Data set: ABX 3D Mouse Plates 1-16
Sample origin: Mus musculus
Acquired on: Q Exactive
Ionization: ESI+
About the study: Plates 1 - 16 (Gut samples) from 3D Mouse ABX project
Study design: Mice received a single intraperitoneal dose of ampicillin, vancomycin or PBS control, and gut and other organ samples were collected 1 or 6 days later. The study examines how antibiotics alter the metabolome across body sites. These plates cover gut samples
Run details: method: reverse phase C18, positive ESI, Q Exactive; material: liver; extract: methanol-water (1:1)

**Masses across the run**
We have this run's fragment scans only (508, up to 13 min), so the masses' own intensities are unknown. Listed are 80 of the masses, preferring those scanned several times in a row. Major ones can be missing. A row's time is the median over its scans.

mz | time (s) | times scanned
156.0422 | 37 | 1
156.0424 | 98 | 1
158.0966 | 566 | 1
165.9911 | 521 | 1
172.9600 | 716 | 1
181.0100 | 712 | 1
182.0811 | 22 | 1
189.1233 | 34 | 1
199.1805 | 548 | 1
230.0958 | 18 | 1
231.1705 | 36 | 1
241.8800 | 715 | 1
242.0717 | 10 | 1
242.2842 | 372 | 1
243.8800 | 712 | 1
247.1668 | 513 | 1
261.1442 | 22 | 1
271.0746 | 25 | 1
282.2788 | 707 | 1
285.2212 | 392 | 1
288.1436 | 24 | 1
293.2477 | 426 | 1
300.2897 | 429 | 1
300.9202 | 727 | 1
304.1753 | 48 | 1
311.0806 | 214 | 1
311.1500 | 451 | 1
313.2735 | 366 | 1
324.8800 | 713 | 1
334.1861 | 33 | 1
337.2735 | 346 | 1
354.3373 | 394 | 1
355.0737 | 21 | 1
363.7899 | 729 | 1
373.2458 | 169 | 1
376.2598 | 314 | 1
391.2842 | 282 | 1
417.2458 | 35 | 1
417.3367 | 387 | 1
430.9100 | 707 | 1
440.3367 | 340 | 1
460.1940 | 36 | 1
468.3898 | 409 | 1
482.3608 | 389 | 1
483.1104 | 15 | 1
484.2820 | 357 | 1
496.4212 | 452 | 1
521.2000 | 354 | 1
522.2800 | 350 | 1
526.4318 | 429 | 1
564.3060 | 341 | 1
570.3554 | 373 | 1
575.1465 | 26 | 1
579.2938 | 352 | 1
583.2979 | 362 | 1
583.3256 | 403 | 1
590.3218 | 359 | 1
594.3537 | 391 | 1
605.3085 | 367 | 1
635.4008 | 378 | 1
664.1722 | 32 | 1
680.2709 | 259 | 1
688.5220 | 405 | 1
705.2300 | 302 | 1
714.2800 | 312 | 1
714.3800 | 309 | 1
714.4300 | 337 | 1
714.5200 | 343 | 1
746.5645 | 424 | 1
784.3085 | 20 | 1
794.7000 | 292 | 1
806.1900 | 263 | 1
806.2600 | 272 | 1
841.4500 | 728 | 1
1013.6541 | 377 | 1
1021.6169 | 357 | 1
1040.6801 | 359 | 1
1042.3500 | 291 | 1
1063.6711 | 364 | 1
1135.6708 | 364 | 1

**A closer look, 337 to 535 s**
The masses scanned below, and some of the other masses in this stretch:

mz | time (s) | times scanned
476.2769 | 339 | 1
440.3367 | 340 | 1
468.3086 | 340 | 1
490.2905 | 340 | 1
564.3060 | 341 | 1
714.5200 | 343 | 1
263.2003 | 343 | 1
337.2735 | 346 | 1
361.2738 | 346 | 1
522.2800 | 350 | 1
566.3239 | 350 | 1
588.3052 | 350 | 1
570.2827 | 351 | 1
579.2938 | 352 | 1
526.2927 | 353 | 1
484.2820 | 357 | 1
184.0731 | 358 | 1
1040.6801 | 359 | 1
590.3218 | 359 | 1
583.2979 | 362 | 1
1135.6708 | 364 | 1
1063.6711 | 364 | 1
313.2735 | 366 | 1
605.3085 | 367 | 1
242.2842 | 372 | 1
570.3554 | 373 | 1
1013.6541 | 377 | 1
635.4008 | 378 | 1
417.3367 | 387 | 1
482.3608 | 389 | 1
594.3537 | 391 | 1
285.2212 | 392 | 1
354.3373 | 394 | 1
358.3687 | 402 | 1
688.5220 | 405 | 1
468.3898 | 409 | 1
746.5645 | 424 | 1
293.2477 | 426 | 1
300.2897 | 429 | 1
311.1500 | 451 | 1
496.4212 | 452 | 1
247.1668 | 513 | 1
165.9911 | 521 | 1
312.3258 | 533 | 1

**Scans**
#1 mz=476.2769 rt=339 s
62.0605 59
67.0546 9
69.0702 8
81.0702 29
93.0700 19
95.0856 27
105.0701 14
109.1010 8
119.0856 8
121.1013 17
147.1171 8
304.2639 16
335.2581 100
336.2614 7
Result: Fragments are those of a lysophosphatidylethanolamine. Mass fits LPE 18:3, C23H42NO7P, as [M+H]+.
Annotated peaks: 62.0605: C2H8NO+ | 67.0546: C5H7+ | 69.0702: C5H9+ | 81.0702: C6H9+ | 93.0700: C7H9+ | 95.0856: C7H11+ | 105.0701: C8H9+ | 109.1010: C8H13+ | 119.0856: C9H11+ | 121.1013: C9H13+ | 147.1171: C11H15+ | 304.2639: C20H34NO+ (C3H9O6P lost) | 335.2581: C21H35O3+ (C2H8NO4P lost)

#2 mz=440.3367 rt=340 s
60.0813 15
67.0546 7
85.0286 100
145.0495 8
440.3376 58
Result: Level 3: CAR 18:2;O | C25H45NO5 | [M+H]+.
Annotated peaks: 60.0813: C3H10N+ | 67.0546: C5H7+ | 85.0286: C4H5O2+ | 145.0495: C6H9O4+ | 440.3376: C25H46NO5+ precursor

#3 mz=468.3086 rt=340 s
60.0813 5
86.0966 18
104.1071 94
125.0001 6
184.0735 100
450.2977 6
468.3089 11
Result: Level 3: LPC 14:0 | C22H46NO7P | [M+H]+. Branching and the place of the chain on the backbone are not determined.
Annotated peaks: 60.0813: C3H10N+ | 86.0966: C5H12N+ | 104.1071: C5H14NO+ | 125.0001: C2H6O4P+ | 184.0735: C5H15NO4P+ | 450.2977: C22H45NO6P+ (H2O lost) | 468.3089: C22H47NO7P+ precursor

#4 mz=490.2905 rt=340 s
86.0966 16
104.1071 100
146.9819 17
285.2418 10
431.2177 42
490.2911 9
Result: Comes out with scan 3, and together they fit one molecule, C22H46NO7P, as [M+H]+ there and [M+Na]+ here. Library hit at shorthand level: LPC 14:0 | C22H46NO7P | [M+Na]+. (lysophosphatidylcholine).
Annotated peaks: 86.0966: C5H12N+ | 104.1071: C5H14NO+ | 146.9819: C2H5NaO4P+ | 285.2418: C17H33O3+ | 431.2177: C19H37NaO7P+ (C3H9N lost) | 490.2911: C22H46NNaO7P+ precursor

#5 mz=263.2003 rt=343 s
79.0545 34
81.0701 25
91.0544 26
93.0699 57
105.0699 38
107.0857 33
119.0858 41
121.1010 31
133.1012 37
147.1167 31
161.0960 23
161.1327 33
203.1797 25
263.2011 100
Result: Composition C17H27O2+; not identified further.
Annotated peaks: 79.0545: C6H7+ (C11H20O2 lost) | 81.0701: C6H9+ (C11H18O2 lost) | 91.0544: C7H7+ (C10H20O2 lost) | 93.0699: C7H9+ (C10H18O2 lost) | 105.0699: C8H9+ (C9H18O2 lost) | 107.0857: C8H11+ (C9H16O2 lost) | 119.0858: C9H11+ (C8H16O2 lost) | 121.1010: C9H13+ (C8H14O2 lost) | 133.1012: C10H13+ (C7H14O2 lost) | 147.1167: C11H15+ (C6H12O2 lost) | 161.0960: C11H13O+ (C6H14O lost) | 161.1327: C12H17+ (C5H10O2 lost) | 203.1797: C15H23+ (C2H4O2 lost) | 263.2011: C17H27O2+ precursor

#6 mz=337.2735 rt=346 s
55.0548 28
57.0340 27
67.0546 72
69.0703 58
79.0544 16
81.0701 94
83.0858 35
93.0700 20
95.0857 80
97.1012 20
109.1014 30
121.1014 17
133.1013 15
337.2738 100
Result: Composition C21H37O3+; not identified further.
Annotated peaks: 55.0548: C4H7+ | 57.0340: C3H5O+ | 67.0546: C5H7+ | 69.0703: C5H9+ | 79.0544: C6H7+ | 81.0701: C6H9+ | 83.0858: C6H11+ | 93.0700: C7H9+ | 95.0857: C7H11+ | 97.1012: C7H13+ | 109.1014: C8H13+ | 121.1014: C9H13+ | 133.1013: C10H13+ | 337.2738: C21H37O3+ precursor

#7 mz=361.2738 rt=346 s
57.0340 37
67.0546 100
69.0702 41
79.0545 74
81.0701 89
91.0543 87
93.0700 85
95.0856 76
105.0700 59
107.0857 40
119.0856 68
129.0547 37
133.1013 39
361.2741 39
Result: Composition C23H37O3+; not identified further.
Annotated peaks: 57.0340: C3H5O+ | 67.0546: C5H7+ | 69.0702: C5H9+ | 79.0545: C6H7+ | 81.0701: C6H9+ | 91.0543: C7H7+ | 93.0700: C7H9+ | 95.0856: C7H11+ | 105.0700: C8H9+ | 107.0857: C8H11+ | 119.0856: C9H11+ | 129.0547: C6H9O3+ | 133.1013: C10H13+ | 361.2741: C23H37O3+ precursor

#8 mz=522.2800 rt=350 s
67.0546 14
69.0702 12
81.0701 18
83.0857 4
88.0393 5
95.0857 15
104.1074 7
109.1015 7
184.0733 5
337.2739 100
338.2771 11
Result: Composition C24H45NO9P+; not identified further. Class: Glycerophospholipids.
Annotated peaks: 67.0546: C5H7+ | 69.0702: C5H9+ | 81.0701: C6H9+ | 83.0857: C6H11+ | 88.0393: C3H6NO2+ | 95.0857: C7H11+ | 104.1074: C5H14NO+ | 109.1015: C8H13+ | 184.0733: C5H15NO4P+ | 337.2739: C21H37O3+ (C3H8NO6P lost)

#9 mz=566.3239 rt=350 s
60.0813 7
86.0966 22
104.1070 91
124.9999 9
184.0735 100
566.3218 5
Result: Composition C28H50NNaO7P+; not identified further. Class: Glycerophospholipids.
Annotated peaks: 60.0813: C3H10N+ | 86.0966: C5H12N+ | 104.1070: C5H14NO+ | 566.3218: C28H50NNaO7P+ precursor

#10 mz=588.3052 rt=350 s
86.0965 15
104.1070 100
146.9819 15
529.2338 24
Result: A weak lead: LPC 22:7, C30H48NO7P, [M+Na]+.
Annotated peaks: 86.0965: C5H12N+ | 104.1070: C5H14NO+ | 146.9819: C2H5NaO4P+ | 529.2338: C27H39NaO7P+ (C3H9N lost)

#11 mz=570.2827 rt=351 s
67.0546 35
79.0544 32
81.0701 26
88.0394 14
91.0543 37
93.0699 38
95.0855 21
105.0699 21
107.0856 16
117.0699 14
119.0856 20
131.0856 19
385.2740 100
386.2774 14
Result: C28H44NO9P, [M+H]+: LPS 22:6 or an isomer (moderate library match). Double-bond position and branching are not determined. Belongs to lysophosphatidylserine.
Annotated peaks: 91.0543: C7H7+ | 93.0699: C7H9+ | 95.0855: C7H11+ | 105.0699: C8H9+ | 107.0856: C8H11+ | 117.0699: C9H9+ | 119.0856: C9H11+ | 131.0856: C10H11+ | 385.2740: C25H37O3+ (C3H8NO6P lost)

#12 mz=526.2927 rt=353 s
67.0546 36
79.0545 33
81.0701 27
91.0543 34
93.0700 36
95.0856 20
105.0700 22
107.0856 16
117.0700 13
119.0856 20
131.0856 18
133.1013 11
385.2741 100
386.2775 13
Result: [M+H]+ of LPE 22:6, C27H44NO7P (rule-based lipid annotation).
Annotated peaks: 67.0546: C5H7+ | 79.0545: C6H7+ | 81.0701: C6H9+ | 91.0543: C7H7+ | 93.0700: C7H9+ | 95.0856: C7H11+ | 105.0700: C8H9+ | 107.0856: C8H11+ | 117.0700: C9H9+ | 119.0856: C9H11+ | 131.0856: C10H11+ | 133.1013: C10H13+ | 385.2741: C25H37O3+ (C2H8NO4P lost)

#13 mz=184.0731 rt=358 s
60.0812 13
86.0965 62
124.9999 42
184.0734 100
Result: Composition C5H15NO4P+; not identified further.
Annotated peaks: 60.0812: C3H10N+ (C2H5O4P lost) | 86.0965: C5H12N+ (H3PO4 lost) | 124.9999: C2H6O4P+ (C3H9N lost) | 184.0734: C5H15NO4P+ precursor

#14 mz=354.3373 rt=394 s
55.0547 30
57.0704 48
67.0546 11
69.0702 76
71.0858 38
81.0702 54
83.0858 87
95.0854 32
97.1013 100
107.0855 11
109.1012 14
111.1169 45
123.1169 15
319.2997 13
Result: Composition C22H44NO2+; not identified further.
Annotated peaks: 55.0547: C4H7+ | 57.0704: C4H9+ | 67.0546: C5H7+ | 69.0702: C5H9+ | 71.0858: C5H11+ | 81.0702: C6H9+ | 83.0858: C6H11+ | 95.0854: C7H11+ | 97.1013: C7H13+ | 107.0855: C8H11+ | 109.1012: C8H13+ | 111.1169: C8H15+ | 123.1169: C9H15+ | 319.2997: C22H39O+ (H2O + NH3 lost)

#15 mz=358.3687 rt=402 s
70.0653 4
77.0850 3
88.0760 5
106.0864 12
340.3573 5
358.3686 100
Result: Composition C22H48NO2+; not identified further.
Candidates for C22H47NO2 [M+H]+, with the chance of each: Stearyldiethanolamine, CCCCCCCCCCCCCCCCCCN(CCO)CCO: 0.11 | other: 0.89
Annotated peaks: 70.0653: C4H8N+ | 88.0760: C4H10NO+ | 106.0864: C4H12NO2+ | 340.3573: C22H46NO+ (H2O lost) | 358.3686: C22H48NO2+ precursor

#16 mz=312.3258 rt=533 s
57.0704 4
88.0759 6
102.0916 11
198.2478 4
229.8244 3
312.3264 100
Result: Likely formula C20H41NO ([M+H]+, ion C20H42NO+).
Candidates for C20H41NO [M+H]+, with the chance of each: 4-hexadecylmorpholine, CCCCCCCCCCCCCCCCN1CCOCC1: 0.43 | Icosanamide, CCCCCCCCCCCCCCCCCCCC(N)=O: 0.07 | 2-hexadecyloxazinane, CCCCCCCCCCCCCCCCN1CCCCO1: 0.03 | other: 0.47
Annotated peaks: 57.0704: C4H9+ | 88.0759: C4H10NO+ | 102.0916: C5H12NO+ | 312.3264: C20H42NO+ precursor

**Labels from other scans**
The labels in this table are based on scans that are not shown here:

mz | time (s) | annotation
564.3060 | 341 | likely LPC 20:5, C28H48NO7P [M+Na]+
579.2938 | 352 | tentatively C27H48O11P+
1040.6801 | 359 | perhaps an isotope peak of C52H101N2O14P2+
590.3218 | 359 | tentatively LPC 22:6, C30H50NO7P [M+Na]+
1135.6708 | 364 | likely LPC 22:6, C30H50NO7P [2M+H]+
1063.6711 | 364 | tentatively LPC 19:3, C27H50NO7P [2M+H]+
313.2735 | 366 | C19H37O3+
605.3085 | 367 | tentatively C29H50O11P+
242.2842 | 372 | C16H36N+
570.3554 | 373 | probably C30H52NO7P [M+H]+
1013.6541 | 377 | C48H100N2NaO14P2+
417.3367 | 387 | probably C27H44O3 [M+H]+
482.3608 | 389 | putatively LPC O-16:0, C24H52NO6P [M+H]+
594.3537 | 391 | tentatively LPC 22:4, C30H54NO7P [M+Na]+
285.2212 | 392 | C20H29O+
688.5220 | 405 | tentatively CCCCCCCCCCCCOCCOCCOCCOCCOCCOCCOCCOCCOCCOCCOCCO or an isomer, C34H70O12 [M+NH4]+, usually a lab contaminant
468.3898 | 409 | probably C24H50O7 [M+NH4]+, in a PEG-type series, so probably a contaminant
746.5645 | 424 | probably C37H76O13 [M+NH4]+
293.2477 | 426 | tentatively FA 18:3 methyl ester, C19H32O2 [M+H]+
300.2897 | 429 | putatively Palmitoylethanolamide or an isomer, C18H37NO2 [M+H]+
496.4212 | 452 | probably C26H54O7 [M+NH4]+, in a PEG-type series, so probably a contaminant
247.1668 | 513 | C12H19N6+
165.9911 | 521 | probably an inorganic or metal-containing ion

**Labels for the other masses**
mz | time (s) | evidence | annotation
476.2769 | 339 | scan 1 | LPE 18:3, C23H42NO7P [M+H]+
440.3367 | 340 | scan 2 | CAR 18:2;O, C25H45NO5 [M+H]+
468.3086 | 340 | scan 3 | LPC 14:0, C22H46NO7P [M+H]+
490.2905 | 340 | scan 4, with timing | probably [M+Na]+ of the molecule that gives 468.3086 (LPC 14:0)
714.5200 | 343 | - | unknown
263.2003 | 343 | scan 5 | C17H27O2+
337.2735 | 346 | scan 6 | C21H37O3+
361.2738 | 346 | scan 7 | C23H37O3+
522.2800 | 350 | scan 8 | C24H45NO9P+
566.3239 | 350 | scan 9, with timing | C28H50NNaO7P+, though it may just be [M+H]+ of the molecule that gives 588.3052 (tentatively LPC 22:7)
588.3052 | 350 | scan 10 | tentatively LPC 22:7, C30H48NO7P [M+Na]+
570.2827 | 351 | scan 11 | tentatively LPS 22:6 or an isomer, C28H44NO9P [M+H]+
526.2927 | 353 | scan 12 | LPE 22:6, C27H44NO7P [M+H]+
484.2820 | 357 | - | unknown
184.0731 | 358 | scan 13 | C5H15NO4P+
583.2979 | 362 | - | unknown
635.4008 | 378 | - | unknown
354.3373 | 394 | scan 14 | C22H44NO2+
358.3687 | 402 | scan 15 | C22H48NO2+
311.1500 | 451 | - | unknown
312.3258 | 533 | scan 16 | probably C20H41NO [M+H]+

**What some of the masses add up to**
- At 340 s, 2 masses probably come from one molecule, LPC 14:0 (C22H46NO7P): 468.3086 [M+H]+ and 490.2905 [M+Na]+.